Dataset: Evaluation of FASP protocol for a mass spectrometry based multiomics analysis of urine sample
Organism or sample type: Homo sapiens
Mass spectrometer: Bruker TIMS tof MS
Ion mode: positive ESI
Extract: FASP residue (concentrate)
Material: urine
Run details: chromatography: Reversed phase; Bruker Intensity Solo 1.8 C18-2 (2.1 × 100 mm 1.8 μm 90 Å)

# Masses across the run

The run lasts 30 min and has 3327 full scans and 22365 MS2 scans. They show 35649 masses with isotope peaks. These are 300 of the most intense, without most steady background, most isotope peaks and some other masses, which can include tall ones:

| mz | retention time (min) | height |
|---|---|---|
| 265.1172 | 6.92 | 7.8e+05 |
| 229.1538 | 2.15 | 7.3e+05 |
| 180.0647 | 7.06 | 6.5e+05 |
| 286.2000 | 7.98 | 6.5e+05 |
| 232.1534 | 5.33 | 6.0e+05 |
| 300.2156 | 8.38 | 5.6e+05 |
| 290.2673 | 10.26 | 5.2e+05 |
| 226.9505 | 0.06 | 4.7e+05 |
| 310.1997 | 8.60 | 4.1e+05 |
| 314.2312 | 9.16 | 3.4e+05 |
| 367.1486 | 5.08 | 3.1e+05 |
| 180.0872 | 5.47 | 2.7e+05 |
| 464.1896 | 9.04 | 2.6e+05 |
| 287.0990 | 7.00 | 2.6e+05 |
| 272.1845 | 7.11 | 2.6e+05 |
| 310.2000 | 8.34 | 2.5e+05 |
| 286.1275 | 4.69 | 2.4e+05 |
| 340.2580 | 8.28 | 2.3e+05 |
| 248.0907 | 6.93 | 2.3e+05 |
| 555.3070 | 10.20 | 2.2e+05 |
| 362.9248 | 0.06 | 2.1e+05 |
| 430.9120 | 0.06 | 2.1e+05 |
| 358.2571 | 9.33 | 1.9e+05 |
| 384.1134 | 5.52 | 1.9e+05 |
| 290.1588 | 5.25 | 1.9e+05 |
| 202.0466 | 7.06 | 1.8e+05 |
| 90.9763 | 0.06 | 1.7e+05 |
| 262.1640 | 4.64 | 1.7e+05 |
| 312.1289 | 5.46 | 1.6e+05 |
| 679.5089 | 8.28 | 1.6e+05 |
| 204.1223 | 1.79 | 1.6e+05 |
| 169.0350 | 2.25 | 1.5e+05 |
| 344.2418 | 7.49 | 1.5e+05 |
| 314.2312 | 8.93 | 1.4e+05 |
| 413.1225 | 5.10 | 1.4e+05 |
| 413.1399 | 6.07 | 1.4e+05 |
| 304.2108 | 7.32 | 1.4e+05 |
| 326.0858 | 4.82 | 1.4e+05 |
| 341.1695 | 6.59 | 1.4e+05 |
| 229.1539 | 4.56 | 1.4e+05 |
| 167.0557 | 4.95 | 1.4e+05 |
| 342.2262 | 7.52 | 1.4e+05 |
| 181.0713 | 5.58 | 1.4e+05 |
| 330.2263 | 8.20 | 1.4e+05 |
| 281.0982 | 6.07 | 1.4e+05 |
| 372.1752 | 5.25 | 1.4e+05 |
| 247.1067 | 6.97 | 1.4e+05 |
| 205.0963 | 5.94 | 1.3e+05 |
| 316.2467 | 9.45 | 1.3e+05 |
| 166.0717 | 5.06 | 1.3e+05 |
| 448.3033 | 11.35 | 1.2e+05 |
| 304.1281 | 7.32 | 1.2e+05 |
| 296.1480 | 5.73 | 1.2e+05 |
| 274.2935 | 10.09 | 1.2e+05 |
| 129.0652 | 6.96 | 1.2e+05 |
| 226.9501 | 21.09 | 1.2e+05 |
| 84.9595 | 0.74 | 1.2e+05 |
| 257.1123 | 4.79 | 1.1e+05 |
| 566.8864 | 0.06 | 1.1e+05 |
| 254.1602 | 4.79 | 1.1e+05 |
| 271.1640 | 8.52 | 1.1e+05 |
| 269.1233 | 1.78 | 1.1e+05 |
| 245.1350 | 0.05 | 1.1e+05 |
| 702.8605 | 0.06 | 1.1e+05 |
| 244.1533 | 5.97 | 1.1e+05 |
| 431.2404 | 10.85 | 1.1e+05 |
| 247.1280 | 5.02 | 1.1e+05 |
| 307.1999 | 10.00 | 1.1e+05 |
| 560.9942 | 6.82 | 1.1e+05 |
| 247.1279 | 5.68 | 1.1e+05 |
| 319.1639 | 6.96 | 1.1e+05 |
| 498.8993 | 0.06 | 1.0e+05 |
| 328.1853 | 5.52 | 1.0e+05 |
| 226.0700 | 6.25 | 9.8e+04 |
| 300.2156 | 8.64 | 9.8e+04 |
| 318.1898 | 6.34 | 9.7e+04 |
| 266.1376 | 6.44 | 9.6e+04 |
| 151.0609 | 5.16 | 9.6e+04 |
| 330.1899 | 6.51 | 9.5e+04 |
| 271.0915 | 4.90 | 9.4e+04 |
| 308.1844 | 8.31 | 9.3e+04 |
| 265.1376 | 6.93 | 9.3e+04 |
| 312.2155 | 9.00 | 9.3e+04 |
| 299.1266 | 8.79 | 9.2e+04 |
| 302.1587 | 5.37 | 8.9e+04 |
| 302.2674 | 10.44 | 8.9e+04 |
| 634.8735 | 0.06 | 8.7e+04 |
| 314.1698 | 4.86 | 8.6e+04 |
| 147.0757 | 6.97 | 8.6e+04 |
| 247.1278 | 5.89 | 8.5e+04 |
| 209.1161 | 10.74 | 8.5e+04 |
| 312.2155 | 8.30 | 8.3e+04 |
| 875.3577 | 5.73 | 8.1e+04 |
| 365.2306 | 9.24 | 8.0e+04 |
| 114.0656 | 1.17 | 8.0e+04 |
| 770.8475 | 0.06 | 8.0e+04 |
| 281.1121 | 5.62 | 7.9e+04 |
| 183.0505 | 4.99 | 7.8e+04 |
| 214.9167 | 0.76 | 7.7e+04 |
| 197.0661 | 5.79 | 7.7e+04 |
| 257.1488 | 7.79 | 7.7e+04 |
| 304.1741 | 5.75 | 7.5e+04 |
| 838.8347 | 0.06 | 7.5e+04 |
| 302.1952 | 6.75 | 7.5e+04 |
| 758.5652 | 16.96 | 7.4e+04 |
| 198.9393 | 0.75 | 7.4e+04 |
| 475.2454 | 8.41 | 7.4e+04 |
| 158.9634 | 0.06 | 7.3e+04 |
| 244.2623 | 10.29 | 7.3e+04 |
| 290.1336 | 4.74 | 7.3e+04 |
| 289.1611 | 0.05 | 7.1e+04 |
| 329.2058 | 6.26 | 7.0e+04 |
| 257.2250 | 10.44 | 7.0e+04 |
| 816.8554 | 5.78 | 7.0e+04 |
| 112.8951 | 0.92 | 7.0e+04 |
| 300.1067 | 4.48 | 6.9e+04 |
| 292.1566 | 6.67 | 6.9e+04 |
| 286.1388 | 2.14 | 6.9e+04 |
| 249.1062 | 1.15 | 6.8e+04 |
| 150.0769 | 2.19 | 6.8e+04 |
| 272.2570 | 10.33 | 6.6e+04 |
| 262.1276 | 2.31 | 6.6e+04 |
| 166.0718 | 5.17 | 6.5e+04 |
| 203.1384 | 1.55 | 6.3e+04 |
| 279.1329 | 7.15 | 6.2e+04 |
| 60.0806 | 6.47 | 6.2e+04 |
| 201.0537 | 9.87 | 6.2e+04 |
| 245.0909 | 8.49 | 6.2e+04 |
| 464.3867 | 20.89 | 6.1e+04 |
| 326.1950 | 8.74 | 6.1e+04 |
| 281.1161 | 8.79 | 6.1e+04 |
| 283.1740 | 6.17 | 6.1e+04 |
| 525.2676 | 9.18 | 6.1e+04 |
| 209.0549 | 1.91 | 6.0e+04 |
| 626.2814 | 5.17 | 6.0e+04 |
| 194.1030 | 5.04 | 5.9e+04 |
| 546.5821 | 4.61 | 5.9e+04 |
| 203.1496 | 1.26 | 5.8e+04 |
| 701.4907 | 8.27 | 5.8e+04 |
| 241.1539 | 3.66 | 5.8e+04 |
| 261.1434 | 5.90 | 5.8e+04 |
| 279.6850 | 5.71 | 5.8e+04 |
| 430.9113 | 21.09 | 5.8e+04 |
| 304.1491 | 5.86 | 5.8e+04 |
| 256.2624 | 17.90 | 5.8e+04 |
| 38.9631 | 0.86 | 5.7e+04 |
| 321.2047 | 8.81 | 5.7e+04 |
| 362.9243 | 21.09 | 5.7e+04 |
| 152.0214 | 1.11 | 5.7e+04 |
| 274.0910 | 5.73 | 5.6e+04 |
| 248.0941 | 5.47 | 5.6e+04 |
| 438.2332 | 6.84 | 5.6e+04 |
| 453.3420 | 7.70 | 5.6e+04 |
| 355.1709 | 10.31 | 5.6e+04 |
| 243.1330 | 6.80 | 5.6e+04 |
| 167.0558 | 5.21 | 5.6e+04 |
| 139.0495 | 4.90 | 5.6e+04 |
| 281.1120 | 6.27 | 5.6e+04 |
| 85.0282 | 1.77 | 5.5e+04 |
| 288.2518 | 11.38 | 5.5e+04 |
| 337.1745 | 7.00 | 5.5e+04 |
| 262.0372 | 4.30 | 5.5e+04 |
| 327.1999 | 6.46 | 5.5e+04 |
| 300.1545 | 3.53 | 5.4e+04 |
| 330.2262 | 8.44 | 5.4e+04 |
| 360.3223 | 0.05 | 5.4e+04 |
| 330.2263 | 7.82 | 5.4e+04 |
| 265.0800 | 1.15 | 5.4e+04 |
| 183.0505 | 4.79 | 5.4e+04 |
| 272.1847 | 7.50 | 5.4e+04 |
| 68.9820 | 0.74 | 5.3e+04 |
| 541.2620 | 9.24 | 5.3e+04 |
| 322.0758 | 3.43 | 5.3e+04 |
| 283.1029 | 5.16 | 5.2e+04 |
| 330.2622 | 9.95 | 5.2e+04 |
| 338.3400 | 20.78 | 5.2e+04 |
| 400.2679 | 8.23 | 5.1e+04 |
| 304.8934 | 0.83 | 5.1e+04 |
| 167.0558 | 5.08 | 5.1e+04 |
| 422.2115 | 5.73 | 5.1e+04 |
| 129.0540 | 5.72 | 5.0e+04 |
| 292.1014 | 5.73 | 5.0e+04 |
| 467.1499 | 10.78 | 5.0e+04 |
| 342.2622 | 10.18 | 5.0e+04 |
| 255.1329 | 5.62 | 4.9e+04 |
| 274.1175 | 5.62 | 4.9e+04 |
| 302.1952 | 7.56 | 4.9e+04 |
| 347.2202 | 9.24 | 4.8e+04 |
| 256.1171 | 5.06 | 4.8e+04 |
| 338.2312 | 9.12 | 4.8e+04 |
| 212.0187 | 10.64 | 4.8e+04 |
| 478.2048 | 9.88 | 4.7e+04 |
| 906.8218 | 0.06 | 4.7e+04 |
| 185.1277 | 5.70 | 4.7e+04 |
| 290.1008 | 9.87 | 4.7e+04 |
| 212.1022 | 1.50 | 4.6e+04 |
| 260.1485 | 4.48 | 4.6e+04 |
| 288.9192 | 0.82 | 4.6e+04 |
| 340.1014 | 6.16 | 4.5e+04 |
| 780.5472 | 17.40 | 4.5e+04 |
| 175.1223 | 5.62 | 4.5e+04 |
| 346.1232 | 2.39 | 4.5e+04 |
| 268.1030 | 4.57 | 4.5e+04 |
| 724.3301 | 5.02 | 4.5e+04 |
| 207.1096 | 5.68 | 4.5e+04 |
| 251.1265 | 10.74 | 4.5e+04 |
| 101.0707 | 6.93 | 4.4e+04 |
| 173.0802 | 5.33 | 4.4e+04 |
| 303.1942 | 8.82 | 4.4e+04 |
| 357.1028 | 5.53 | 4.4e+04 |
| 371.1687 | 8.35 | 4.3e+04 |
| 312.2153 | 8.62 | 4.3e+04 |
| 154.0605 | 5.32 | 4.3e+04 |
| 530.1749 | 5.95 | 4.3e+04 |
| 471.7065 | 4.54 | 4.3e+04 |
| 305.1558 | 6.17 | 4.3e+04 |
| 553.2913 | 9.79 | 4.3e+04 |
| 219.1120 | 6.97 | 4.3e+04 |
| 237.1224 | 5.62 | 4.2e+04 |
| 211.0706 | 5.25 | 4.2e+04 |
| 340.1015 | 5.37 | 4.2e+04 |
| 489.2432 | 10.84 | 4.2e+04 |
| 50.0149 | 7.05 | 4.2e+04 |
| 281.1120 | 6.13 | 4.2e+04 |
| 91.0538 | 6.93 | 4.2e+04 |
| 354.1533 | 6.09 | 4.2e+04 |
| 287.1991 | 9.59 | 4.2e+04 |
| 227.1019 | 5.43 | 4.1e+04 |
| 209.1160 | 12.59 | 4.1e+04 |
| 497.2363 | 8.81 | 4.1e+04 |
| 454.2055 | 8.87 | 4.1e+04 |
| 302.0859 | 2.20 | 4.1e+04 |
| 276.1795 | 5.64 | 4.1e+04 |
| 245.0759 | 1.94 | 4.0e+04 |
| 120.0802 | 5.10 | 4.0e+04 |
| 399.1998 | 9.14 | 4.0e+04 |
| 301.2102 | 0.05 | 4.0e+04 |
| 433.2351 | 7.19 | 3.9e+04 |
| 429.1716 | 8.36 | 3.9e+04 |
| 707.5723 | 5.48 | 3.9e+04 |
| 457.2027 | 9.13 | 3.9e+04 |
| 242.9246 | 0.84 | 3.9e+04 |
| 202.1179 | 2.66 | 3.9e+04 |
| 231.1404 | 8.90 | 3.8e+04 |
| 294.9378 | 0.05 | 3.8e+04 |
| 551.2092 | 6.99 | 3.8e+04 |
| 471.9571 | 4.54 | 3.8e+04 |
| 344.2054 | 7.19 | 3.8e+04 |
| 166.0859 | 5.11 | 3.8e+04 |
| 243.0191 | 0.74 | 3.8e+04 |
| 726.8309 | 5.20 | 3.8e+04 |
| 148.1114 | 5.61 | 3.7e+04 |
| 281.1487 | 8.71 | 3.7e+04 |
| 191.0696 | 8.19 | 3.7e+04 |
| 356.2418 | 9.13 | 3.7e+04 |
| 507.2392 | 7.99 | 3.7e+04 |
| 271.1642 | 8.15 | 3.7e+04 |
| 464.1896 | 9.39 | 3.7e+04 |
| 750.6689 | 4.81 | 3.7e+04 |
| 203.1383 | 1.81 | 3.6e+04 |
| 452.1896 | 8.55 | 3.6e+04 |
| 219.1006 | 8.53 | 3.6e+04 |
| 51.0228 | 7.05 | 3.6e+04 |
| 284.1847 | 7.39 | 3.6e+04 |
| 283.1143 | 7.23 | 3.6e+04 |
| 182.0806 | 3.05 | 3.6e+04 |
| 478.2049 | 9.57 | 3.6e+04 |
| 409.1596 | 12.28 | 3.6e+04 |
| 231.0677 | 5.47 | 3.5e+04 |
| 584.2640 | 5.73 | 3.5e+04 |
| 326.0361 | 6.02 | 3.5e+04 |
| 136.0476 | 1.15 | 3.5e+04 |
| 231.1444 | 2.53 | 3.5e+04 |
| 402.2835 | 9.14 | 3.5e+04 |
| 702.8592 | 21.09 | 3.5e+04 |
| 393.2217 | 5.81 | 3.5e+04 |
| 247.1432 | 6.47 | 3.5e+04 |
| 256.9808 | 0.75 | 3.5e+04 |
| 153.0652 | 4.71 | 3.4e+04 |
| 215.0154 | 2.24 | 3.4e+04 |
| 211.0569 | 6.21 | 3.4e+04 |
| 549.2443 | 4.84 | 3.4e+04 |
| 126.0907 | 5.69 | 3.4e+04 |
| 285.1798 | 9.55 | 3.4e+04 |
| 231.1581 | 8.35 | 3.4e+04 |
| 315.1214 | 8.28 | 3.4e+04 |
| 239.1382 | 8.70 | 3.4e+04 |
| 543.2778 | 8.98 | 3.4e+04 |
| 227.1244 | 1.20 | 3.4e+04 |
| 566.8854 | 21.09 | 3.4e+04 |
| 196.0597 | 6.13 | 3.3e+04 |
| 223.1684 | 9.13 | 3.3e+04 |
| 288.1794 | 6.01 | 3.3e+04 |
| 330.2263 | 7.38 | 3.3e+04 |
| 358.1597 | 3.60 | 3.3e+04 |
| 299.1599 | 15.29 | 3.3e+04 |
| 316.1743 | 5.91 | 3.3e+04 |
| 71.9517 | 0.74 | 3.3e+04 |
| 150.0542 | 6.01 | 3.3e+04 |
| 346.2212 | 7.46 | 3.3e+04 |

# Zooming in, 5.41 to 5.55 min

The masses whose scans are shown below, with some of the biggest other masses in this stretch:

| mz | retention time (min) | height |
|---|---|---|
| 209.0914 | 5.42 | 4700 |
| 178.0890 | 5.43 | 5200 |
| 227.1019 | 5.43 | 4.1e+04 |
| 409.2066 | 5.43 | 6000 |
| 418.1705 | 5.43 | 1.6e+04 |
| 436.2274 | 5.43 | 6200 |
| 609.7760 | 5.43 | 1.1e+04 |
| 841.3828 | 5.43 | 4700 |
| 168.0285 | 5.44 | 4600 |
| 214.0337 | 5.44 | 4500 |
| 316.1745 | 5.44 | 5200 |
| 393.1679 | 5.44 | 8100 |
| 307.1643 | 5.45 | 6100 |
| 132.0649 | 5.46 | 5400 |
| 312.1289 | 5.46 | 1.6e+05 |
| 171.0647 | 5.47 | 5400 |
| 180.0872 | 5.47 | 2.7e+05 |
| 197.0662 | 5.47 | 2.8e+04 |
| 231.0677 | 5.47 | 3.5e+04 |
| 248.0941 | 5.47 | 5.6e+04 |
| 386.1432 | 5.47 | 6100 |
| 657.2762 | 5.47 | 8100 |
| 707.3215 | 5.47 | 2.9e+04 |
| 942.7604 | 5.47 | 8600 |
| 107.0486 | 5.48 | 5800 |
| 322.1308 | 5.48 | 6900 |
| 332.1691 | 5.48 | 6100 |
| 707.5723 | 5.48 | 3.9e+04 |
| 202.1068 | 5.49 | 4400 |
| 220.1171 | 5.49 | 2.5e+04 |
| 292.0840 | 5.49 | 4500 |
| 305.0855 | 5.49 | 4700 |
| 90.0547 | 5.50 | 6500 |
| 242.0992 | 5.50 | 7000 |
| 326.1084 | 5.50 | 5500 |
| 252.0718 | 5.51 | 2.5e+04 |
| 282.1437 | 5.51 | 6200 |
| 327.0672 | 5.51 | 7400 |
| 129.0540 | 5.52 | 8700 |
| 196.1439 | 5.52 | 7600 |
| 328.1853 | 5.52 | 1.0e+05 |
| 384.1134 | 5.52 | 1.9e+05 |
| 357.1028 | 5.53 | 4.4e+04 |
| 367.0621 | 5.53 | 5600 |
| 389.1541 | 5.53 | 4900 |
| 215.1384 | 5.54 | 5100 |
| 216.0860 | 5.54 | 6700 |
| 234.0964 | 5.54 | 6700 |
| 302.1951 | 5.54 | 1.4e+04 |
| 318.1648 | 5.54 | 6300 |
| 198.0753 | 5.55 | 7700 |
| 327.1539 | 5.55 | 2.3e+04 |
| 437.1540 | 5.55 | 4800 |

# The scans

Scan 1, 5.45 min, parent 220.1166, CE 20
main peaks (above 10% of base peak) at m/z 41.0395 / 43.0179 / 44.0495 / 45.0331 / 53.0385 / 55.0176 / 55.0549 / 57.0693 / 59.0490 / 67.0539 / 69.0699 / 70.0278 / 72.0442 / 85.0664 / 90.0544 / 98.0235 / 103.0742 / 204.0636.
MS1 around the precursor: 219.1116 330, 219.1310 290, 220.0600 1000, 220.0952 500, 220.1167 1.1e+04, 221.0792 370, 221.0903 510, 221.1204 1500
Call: Likely formula C9H17NO5 ([M+H]+, ion C9H18NO5+).
Fragment ions:
103.0742 = C5H11O2+ loss of C4H7NO3
98.0235 = C4H4NO2+
90.0544 = C3H8NO2+ loss of C6H10O3
72.0442 = C3H6NO+ loss of C6H12O4
70.0278 = C3H4NO+ loss of C6H14O4
69.0699 = C5H9+ loss of C4H9NO5
67.0539 = C5H7+ loss of C4H11NO5
59.0490 = C3H7O+ loss of C6H11NO4
57.0693 = C4H9+ loss of C5H9NO5
55.0549 = C4H7+ loss of C5H11NO5
55.0176 = C3H3O+ loss of C6H15NO4
53.0385 = C4H5+ loss of C5H13NO5
45.0331 = C2H5O+ loss of C7H13NO4
44.0495 = C2H6N+ loss of C7H12O5
43.0179 = C2H3O+ loss of C7H15NO4
Possible structures for C9H17NO5 [M+H]+ (probability):
22% pantothenic acid, CC(C)(CO)C(O)C(=O)NCCC(=O)O
78% something else

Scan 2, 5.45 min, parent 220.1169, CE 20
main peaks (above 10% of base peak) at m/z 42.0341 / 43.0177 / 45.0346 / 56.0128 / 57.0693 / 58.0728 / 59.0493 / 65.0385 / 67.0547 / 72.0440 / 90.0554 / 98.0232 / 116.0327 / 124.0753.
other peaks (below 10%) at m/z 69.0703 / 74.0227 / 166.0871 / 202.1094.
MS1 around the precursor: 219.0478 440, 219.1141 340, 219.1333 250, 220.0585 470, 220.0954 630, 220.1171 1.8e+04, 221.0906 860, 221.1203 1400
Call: Likely formula C9H17NO5 ([M+H]+, ion C9H18NO5+).
Fragment ions:
124.0753 = C7H10NO+
98.0232 = C4H4NO2+
90.0554 = C3H8NO2+ loss of C6H10O3
74.0227 = C2H4NO2+ loss of C7H14O3
72.0440 = C3H6NO+ loss of C6H12O4
69.0703 = C5H9+ loss of C4H9NO5
67.0547 = C5H7+ loss of C4H11NO5
65.0385 = C5H5+
59.0493 = C3H7O+ loss of C6H11NO4
57.0693 = C4H9+ loss of C5H9NO5
56.0128 = C2H2NO+ loss of C7H16O4
43.0177 = C2H3O+ loss of C7H15NO4
42.0341 = C2H4N+ loss of C7H14O5
Possible structures for C9H17NO5 [M+H]+ (probability):
22% pantothenic acid, CC(C)(CO)C(O)C(=O)NCCC(=O)O
78% something else

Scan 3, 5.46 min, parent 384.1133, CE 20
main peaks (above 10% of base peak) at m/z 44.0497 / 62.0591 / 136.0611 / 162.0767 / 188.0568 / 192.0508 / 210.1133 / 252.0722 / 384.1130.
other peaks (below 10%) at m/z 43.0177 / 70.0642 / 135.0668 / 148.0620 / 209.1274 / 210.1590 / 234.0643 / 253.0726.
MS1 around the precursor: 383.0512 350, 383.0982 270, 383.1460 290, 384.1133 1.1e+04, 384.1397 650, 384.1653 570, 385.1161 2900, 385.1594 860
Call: C14H17N5O8, [M+H]+: S-N6-succinyladenosine or an isomer (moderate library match). O=C(O)CC(Nc1ncnc2c1ncn2C1OC(CO)C(O)C1O)C(=O)O.
Fragment ions:
384.1130 = precursor
252.0722 = C9H10N5O4+ loss of C5H8O4
192.0508 = C7H6N5O2+ loss of C7H12O6
188.0568 = C8H6N5O+ loss of C6H12O7
162.0767 = C7H8N5+
148.0620 = C6H6N5+
136.0611 = C5H6N5+

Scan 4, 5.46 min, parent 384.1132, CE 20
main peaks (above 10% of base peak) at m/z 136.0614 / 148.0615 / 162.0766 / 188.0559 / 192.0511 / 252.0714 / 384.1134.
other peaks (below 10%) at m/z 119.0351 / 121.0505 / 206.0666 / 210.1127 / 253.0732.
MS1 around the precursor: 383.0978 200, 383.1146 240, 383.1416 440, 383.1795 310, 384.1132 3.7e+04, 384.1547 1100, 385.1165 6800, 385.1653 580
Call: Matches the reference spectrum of S-N6-succinyladenosine. Formula C14H17N5O8, ion [M+H]+, structure O=C(O)CC(Nc1ncnc2c1ncn2C1OC(CO)C(O)C1O)C(=O)O.
Fragment ions:
384.1134 = precursor
252.0714 = C9H10N5O4+ (*n1cnc2c(NC(CC(=O)O)C(=O)O)ncnc21)
206.0666 = C8H8N5O2+ loss of C6H10O6
192.0511 = C7H6N5O2+ loss of C7H12O6
188.0559 = C8H6N5O+ loss of C6H12O7
162.0766 = C7H8N5+
148.0615 = C6H6N5+
136.0614 = C5H6N5+ protonated adenine
121.0505 = C5H5N4+
119.0351 = C5H3N4+

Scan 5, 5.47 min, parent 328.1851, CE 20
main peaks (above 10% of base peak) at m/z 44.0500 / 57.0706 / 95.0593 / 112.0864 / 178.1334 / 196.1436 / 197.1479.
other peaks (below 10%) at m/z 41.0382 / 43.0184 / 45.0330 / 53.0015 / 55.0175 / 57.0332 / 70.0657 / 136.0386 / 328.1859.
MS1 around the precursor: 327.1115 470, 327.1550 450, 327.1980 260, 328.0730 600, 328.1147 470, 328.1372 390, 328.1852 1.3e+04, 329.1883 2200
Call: Likely formula C15H25N3O5 ([M+H]+, ion C15H26N3O5+).
Fragment ions:
328.1859 = precursor
196.1436 = C10H18N3O+ loss of C5H8O4
178.1334 = C10H16N3+ loss of C5H10O5
136.0386 = C7H6NO2+ loss of C8H20N2O3
112.0864 = C5H10N3+
95.0593 = C5H7N2+
70.0657 = C4H8N+
57.0706 = C4H9+
57.0332 = C3H5O+
55.0175 = C3H3O+
53.0015 = C3HO+
45.0330 = C2H5O+
44.0500 = C2H6N+
43.0184 = C2H3O+
41.0382 = C3H5+

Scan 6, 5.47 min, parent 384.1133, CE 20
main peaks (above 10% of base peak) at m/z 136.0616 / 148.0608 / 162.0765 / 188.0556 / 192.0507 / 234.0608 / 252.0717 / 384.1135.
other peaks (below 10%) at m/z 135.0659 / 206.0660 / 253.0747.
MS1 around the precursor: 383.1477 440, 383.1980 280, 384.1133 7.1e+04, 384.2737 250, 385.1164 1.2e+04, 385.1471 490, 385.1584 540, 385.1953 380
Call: Putatively S-N6-succinyladenosine (C14H17N5O8, [M+H]+): O=C(O)CC(Nc1ncnc2c1ncn2C1OC(CO)C(O)C1O)C(=O)O.
Fragment ions:
384.1135 = precursor
252.0717 = C9H10N5O4+ (*n1cnc2c(NC(CC(=O)O)C(=O)O)ncnc21)
192.0507 = C7H6N5O2+ loss of C7H12O6
162.0765 = C7H8N5+
136.0616 = C5H6N5+ protonated adenine

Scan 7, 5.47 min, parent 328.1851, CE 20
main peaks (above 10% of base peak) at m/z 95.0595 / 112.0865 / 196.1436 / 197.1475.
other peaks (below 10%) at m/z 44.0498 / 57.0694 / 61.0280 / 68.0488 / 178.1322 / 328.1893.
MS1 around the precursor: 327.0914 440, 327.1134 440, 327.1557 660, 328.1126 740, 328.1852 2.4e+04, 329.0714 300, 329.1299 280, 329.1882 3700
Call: Likely formula C15H25N3O5 ([M+H]+, ion C15H26N3O5+).
Fragment ions:
328.1893 = precursor
196.1436 = C10H18N3O+ loss of C5H8O4
178.1322 = C10H16N3+ loss of C5H10O5
112.0865 = C5H10N3+
95.0595 = C5H7N2+
68.0488 = C4H6N+
61.0280 = C2H5O2+
57.0694 = C4H9+
44.0498 = C2H6N+

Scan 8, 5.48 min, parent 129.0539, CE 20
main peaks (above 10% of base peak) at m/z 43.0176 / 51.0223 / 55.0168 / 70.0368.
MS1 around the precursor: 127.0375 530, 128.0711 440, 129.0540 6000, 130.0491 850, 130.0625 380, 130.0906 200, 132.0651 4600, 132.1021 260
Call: Likely formula C6H8O3 ([M+H]+, ion C6H9O3+).
Fragment ions:
55.0168 = C3H3O+ loss of C3H6O2
51.0223 = C4H3+ loss of C2H6O3
43.0176 = C2H3O+ loss of C4H6O2
Possible structures for C6H8O3 [M+H]+ (probability):
13% 2-hydroxy-3-methoxycyclopent-2-en-1-one, COC1=C(O)C(=O)CC1
87% something else

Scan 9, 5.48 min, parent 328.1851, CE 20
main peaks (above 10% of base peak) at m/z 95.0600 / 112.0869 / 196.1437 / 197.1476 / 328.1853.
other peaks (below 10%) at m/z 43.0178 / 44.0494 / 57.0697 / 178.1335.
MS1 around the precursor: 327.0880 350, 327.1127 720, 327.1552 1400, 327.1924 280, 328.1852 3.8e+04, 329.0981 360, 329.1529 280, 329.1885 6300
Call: Likely formula C15H25N3O5 ([M+H]+, ion C15H26N3O5+).
Fragment ions:
328.1853 = precursor
196.1437 = C10H18N3O+ loss of C5H8O4
178.1335 = C10H16N3+ loss of C5H10O5
112.0869 = C5H10N3+
95.0600 = C5H7N2+
57.0697 = C4H9+
44.0494 = C2H6N+
43.0178 = C2H3O+

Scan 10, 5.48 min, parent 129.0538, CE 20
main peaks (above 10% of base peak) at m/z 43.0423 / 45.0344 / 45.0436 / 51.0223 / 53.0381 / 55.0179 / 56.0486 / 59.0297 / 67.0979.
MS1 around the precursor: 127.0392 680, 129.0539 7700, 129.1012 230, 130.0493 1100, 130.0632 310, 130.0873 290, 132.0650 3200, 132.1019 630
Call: Likely formula C6H8O3 ([M+H]+, ion C6H9O3+).

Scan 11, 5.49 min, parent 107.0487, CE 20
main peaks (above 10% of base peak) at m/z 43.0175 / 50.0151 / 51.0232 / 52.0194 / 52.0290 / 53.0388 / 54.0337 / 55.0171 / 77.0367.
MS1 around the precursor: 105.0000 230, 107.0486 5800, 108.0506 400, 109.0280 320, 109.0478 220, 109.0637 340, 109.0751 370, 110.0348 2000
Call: Ion formula probably C7H7O+.
Fragment ions:
55.0171 = C3H3O+ loss of C4H4
53.0388 = C4H5+ loss of C3H2O
51.0232 = C4H3+ loss of C3H4O
50.0151 = C4H2+•
43.0175 = C2H3O+ loss of C5H4

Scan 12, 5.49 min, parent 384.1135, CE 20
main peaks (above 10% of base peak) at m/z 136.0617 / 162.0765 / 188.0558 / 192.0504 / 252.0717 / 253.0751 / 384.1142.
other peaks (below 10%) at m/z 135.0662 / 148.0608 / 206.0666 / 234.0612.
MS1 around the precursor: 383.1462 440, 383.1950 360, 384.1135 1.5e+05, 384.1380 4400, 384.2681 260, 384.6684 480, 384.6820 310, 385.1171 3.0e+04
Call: S-N6-succinyladenosine, C14H17N5O8, [M+H]+, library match (level 2). SMILES O=C(O)CC(Nc1ncnc2c1ncn2C1OC(CO)C(O)C1O)C(=O)O.
Fragment ions:
384.1142 = precursor
252.0717 = C9H10N5O4+ (*n1cnc2c(NC(CC(=O)O)C(=O)O)ncnc21)
234.0612 = C9H8N5O3+ loss of C5H10O5
206.0666 = C8H8N5O2+ loss of C6H10O6
188.0558 = C8H6N5O+ loss of C6H12O7
162.0765 = C7H8N5+
136.0617 = C5H6N5+ protonated adenine

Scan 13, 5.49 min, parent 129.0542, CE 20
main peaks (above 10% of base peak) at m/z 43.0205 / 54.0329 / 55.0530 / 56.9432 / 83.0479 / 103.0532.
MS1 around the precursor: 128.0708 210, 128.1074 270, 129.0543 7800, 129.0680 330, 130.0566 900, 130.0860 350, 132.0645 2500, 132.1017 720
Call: Ion formula probably C6H9O3+.
Fragment ions:
83.0479 = C5H7O+ loss of CH2O2
55.0530 = C4H7+ loss of C2H2O3
Possible structures for C6H10O4 [M+H-H2O]+ (probability):
26% adipic acid, O=C(O)CCCCC(=O)O
74% something else

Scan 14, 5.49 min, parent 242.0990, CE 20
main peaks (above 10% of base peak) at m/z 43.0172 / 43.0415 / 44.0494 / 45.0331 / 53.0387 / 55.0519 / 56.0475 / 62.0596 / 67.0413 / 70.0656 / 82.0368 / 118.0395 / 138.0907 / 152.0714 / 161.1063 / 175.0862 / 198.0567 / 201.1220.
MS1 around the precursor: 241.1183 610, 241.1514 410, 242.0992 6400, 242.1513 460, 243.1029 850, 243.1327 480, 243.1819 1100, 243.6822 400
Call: Elutes with scan 1, and the two masses fit one molecule, C9H17NO5, as [M+H]+ there and [M+Na]+ here. So this ion is probably C9H17NNaO5+.
Fragment ions:
138.0907 = C8H12NO+
70.0656 = C4H8N+ loss of C5H9NaO5
62.0596 = C2H8NO+ loss of C7H9NaO4
53.0387 = C4H5+ loss of C5H12NNaO5
45.0331 = C2H5O+ loss of C7H12NNaO4
44.0494 = C2H6N+ loss of C7H11NaO5
43.0172 = C2H3O+ loss of C7H14NNaO4

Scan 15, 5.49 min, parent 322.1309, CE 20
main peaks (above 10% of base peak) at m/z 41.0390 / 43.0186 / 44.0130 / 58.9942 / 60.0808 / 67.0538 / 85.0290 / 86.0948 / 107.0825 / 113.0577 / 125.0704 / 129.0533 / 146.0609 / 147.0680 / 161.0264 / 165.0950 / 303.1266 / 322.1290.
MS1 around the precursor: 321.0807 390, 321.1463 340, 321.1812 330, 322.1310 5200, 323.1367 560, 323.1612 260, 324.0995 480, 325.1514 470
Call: Low-mass fragments fit 125.0704 C6H9N2O+, 67.0538 C5H7+, 60.0808 C3H10N+, 41.0390 C3H5+.

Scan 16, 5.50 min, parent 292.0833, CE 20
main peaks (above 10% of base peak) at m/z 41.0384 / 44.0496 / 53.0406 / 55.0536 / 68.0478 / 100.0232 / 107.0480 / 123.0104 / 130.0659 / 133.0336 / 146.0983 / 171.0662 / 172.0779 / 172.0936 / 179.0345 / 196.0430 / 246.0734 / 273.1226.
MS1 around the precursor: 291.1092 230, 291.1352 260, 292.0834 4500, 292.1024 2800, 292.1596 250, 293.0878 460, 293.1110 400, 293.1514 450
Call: Low-mass fragments fit 171.0662 C9H7N4+, 55.0536 C4H7+, 44.0496 C2H6N+, 41.0384 C3H5+.

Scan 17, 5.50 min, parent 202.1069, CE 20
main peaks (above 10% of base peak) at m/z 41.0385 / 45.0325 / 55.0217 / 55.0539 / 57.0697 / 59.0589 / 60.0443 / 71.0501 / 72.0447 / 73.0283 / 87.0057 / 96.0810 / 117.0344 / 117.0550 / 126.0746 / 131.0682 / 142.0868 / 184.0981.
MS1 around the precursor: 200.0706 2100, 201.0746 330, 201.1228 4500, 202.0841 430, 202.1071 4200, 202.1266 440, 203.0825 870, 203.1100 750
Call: Ion formula probably C9H16NO4+.

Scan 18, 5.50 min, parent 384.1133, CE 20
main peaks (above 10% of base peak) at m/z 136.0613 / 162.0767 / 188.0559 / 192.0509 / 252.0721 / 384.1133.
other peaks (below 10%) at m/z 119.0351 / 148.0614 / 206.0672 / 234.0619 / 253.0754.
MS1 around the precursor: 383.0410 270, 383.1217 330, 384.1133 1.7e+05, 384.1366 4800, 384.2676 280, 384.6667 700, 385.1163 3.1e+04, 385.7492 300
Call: S-N6-succinyladenosine, C14H17N5O8, [M+H]+, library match (level 2). SMILES O=C(O)CC(Nc1ncnc2c1ncn2C1OC(CO)C(O)C1O)C(=O)O Stereochemistry is not determined.
Fragment ions:
384.1133 = precursor
252.0721 = C9H10N5O4+ (*n1cnc2c(NC(CC(=O)O)C(=O)O)ncnc21)
234.0619 = C9H8N5O3+ loss of C5H10O5
206.0672 = C8H8N5O2+ loss of C6H10O6
192.0509 = C7H6N5O2+ loss of C7H12O6
188.0559 = C8H6N5O+ loss of C6H12O7
162.0767 = C7H8N5+
148.0614 = C6H6N5+
136.0613 = C5H6N5+ protonated adenine
119.0351 = C5H3N4+

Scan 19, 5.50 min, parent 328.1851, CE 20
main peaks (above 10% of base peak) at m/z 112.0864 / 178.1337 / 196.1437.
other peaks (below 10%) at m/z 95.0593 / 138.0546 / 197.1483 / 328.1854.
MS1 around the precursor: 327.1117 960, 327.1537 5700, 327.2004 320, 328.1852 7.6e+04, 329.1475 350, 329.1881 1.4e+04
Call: Likely formula C15H25N3O5 ([M+H]+, ion C15H26N3O5+).
Fragment ions:
328.1854 = precursor
196.1437 = C10H18N3O+ loss of C5H8O4
178.1337 = C10H16N3+ loss of C5H10O5
138.0546 = C7H8NO2+ loss of C8H18N2O3
112.0864 = C5H10N3+
95.0593 = C5H7N2+

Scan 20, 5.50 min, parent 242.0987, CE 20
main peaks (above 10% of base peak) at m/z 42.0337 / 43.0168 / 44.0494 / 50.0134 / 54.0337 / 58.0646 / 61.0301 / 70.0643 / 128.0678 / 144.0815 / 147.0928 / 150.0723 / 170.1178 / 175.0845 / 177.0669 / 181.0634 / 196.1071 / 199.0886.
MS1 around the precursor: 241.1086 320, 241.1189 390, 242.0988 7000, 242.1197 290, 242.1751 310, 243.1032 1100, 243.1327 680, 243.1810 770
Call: Elutes with scan 1, and together they fit one molecule, C9H17NO5, as [M+H]+ there and [M+Na]+ here. So this ion is probably C9H17NNaO5+.
Fragment ions:
128.0678 = C4H11NNaO2+ loss of C5H6O3
70.0643 = C4H8N+ loss of C5H9NaO5
58.0646 = C3H8N+ loss of C6H9NaO5
54.0337 = C3H4N+ loss of C6H13NaO5
44.0494 = C2H6N+ loss of C7H11NaO5
43.0168 = C2H3O+ loss of C7H14NNaO4
42.0337 = C2H4N+

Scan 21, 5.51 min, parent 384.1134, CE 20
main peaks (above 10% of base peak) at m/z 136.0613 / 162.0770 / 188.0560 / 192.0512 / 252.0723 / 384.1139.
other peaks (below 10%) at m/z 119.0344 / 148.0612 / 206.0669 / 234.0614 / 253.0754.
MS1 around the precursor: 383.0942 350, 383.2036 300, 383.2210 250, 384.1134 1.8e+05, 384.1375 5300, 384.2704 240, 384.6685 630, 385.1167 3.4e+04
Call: C14H17N5O8, seen as [M+H]+. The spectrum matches S-N6-succinyladenosine, O=C(O)CC(Nc1ncnc2c1ncn2C1OC(CO)C(O)C1O)C(=O)O (MSI level 2).
Fragment ions:
384.1139 = precursor
252.0723 = C9H10N5O4+ (*n1cnc2c(NC(CC(=O)O)C(=O)O)ncnc21)
234.0614 = C9H8N5O3+ loss of C5H10O5
206.0669 = C8H8N5O2+ loss of C6H10O6
192.0512 = C7H6N5O2+ loss of C7H12O6
188.0560 = C8H6N5O+ loss of C6H12O7
162.0770 = C7H8N5+
148.0612 = C6H6N5+
136.0613 = C5H6N5+ protonated adenine

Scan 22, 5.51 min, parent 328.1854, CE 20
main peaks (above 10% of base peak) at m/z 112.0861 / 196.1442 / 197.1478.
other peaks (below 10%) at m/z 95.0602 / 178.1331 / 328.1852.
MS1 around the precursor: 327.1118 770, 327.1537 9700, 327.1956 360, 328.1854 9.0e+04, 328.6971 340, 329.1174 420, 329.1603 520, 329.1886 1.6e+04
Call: Likely formula C15H25N3O5 ([M+H]+, ion C15H26N3O5+).
Fragment ions:
328.1852 = precursor
196.1442 = C10H18N3O+ loss of C5H8O4
178.1331 = C10H16N3+ loss of C5H10O5
112.0861 = C5H10N3+
95.0602 = C5H7N2+

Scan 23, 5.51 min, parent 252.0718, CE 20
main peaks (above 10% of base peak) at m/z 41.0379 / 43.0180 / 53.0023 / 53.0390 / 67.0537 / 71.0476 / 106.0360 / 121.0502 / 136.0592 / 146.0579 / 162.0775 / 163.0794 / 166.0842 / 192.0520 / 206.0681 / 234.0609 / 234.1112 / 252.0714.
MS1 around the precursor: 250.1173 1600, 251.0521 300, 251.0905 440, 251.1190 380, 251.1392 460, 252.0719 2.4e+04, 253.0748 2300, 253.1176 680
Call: Appears at about the same time as scan 4, which has this ion among its fragments, so it may be a piece broken off in the ion source. Going by this scan only: Ion formula probably C9H10N5O4+.
Fragment ions:
252.0714 = precursor
234.0609 = C9H8N5O3+ loss of H2O
166.0842 = C7H10N4O+•
162.0775 = C7H8N5+ loss of C2H2O4
146.0579 = C7H6N4+•
121.0502 = C5H5N4+ loss of C4H5NO4
67.0537 = C5H7+ loss of C4H3N5O4
53.0390 = C4H5+ loss of C5H5N5O4
53.0023 = C3HO+ loss of C6H9N5O3
43.0180 = C2H3O+
41.0379 = C3H5+
Possible structures for C9H9N5O4 [M+H]+ (probability):
38% 2-(9H-purin-6-ylamino)butanedioic acid, O=C(O)CC(Nc1ncnc2[nH]cnc12)C(=O)O
3% 2-(6-aminopurin-9-yl)butanedioic acid, Nc1ncnc2c1ncn2C(CC(=O)O)C(=O)O
59% something else

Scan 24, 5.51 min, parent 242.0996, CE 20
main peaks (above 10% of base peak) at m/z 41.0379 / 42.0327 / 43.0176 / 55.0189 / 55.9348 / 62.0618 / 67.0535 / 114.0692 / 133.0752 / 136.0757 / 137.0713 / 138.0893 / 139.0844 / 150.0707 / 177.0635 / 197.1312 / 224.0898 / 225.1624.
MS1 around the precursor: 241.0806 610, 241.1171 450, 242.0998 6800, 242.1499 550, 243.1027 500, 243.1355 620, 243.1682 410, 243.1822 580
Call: Elutes with scan 1, and together they fit one molecule, C9H17NO5, as [M+H]+ there and [M+Na]+ here. The ion is then C9H17NNaO5+.

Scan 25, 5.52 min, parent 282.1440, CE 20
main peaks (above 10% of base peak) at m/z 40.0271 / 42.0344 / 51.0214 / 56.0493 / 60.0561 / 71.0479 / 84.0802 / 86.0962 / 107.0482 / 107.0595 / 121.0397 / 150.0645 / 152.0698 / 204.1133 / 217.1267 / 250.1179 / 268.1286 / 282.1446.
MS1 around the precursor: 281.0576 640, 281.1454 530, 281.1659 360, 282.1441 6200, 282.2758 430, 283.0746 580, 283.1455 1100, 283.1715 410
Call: Ion formula probably C13H20N3O4+.
Fragment ions:
282.1446 = precursor
268.1286 = C12H18N3O4+ loss of CH2
250.1179 = C12H16N3O3+ loss of CH4O
152.0698 = C8H10NO2+ loss of C5H10N2O2
121.0397 = C6H5N2O+ loss of C7H15NO3
107.0595 = C6H7N2+ loss of C7H13NO4
107.0482 = C7H7O+ loss of C6H13N3O3
86.0962 = C5H12N+ loss of C8H8N2O4
84.0802 = C5H10N+ loss of C8H10N2O4
71.0479 = C4H7O+
56.0493 = C3H6N+
42.0344 = C2H4N+

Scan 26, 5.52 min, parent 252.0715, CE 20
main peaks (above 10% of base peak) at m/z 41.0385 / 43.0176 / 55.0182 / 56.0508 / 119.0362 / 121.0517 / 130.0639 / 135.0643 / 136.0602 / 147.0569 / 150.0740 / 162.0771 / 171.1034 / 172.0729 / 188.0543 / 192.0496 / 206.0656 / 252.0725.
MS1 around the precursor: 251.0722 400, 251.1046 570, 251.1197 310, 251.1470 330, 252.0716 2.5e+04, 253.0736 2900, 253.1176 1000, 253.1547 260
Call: Comes out with scan 4, whose fragments include this mass, so it may be a piece formed before the scan. Without that clue: Likely formula C9H9N5O4 ([M+H]+, ion C9H10N5O4+).

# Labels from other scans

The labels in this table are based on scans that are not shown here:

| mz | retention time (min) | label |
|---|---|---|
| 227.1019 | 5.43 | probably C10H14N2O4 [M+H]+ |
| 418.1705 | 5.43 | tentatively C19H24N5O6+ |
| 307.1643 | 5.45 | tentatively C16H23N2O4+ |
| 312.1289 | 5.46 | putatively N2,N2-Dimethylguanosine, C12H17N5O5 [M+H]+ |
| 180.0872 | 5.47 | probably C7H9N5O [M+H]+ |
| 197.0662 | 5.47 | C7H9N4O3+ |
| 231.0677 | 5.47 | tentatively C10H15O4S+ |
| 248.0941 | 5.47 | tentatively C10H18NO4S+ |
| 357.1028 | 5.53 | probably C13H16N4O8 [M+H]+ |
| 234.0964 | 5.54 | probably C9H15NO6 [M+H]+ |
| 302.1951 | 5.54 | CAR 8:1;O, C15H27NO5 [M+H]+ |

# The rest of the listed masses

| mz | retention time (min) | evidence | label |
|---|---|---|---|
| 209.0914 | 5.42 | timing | probably [M+H-H2O]+ of the molecule that gives 227.1019 (C10H14N2O4) |
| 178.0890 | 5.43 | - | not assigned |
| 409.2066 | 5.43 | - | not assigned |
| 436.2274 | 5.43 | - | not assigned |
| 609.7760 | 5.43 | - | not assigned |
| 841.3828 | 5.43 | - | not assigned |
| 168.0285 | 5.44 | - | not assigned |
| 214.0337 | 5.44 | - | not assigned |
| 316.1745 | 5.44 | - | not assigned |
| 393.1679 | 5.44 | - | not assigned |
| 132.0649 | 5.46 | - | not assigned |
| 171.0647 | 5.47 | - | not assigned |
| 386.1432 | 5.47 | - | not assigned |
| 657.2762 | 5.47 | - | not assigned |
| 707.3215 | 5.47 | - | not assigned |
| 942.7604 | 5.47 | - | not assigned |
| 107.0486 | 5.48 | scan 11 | tentatively C7H7O+ |
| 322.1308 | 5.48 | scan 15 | not assigned |
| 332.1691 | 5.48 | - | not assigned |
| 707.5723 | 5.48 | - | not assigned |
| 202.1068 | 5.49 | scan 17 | tentatively C9H16NO4+ |
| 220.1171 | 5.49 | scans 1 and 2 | probably C9H17NO5 [M+H]+ |
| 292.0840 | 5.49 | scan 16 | not assigned |
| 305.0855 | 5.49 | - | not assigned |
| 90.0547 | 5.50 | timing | probably an in-source fragment of the molecule that gives 220.1171 (C9H17NO5) |
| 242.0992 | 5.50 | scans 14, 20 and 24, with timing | probably [M+Na]+ of the molecule that gives 220.1171 (C9H17NO5) |
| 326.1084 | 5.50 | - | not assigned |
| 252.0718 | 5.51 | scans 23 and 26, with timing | C9H10N5O4+, probably an in-source fragment of the molecule that gives 384.1134 (putatively S-N6-succinyladenosine) |
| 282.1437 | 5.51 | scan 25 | tentatively C13H20N3O4+ |
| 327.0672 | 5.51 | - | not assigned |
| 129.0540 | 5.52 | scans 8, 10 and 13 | probably C6H8O3 [M+H]+ |
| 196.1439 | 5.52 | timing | probably an in-source fragment of the molecule that gives 328.1853 (C15H25N3O5) |
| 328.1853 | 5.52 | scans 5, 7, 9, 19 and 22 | probably C15H25N3O5 [M+H]+ |
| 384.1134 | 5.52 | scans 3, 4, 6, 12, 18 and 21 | putatively S-N6-succinyladenosine, C14H17N5O8 [M+H]+ |
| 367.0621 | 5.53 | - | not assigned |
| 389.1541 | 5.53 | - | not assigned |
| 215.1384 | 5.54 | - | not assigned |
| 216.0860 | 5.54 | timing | probably [M+H-H2O]+ of the molecule that gives 234.0964 (C9H15NO6) |
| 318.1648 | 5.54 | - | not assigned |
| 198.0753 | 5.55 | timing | probably [M+H-2H2O]+ of the molecule that gives 234.0964 (C9H15NO6) |
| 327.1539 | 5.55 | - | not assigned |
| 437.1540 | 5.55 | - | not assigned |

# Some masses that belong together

- At 5.43 min, 2 masses probably come from one molecule, C10H14N2O4: 227.1019 [M+H]+ and 209.0914 [M+H-H2O]+.
- At 5.49 min, 3 masses probably come from one molecule, C9H17NO5: 220.1171 [M+H]+, 242.0992 [M+Na]+ and 90.0547 fragment.
- At 5.52 min, 2 masses probably come from one molecule, putatively S-N6-succinyladenosine (C14H17N5O8): 384.1134 [M+H]+ and 252.0718 fragment.
- At 5.52 min, 2 masses probably come from one molecule, C15H25N3O5: 328.1853 [M+H]+ and 196.1439 fragment.
- At 5.54 min, 3 masses probably come from one molecule, C9H15NO6: 234.0964 [M+H]+, 216.0860 [M+H-H2O]+ and 198.0753 [M+H-2H2O]+.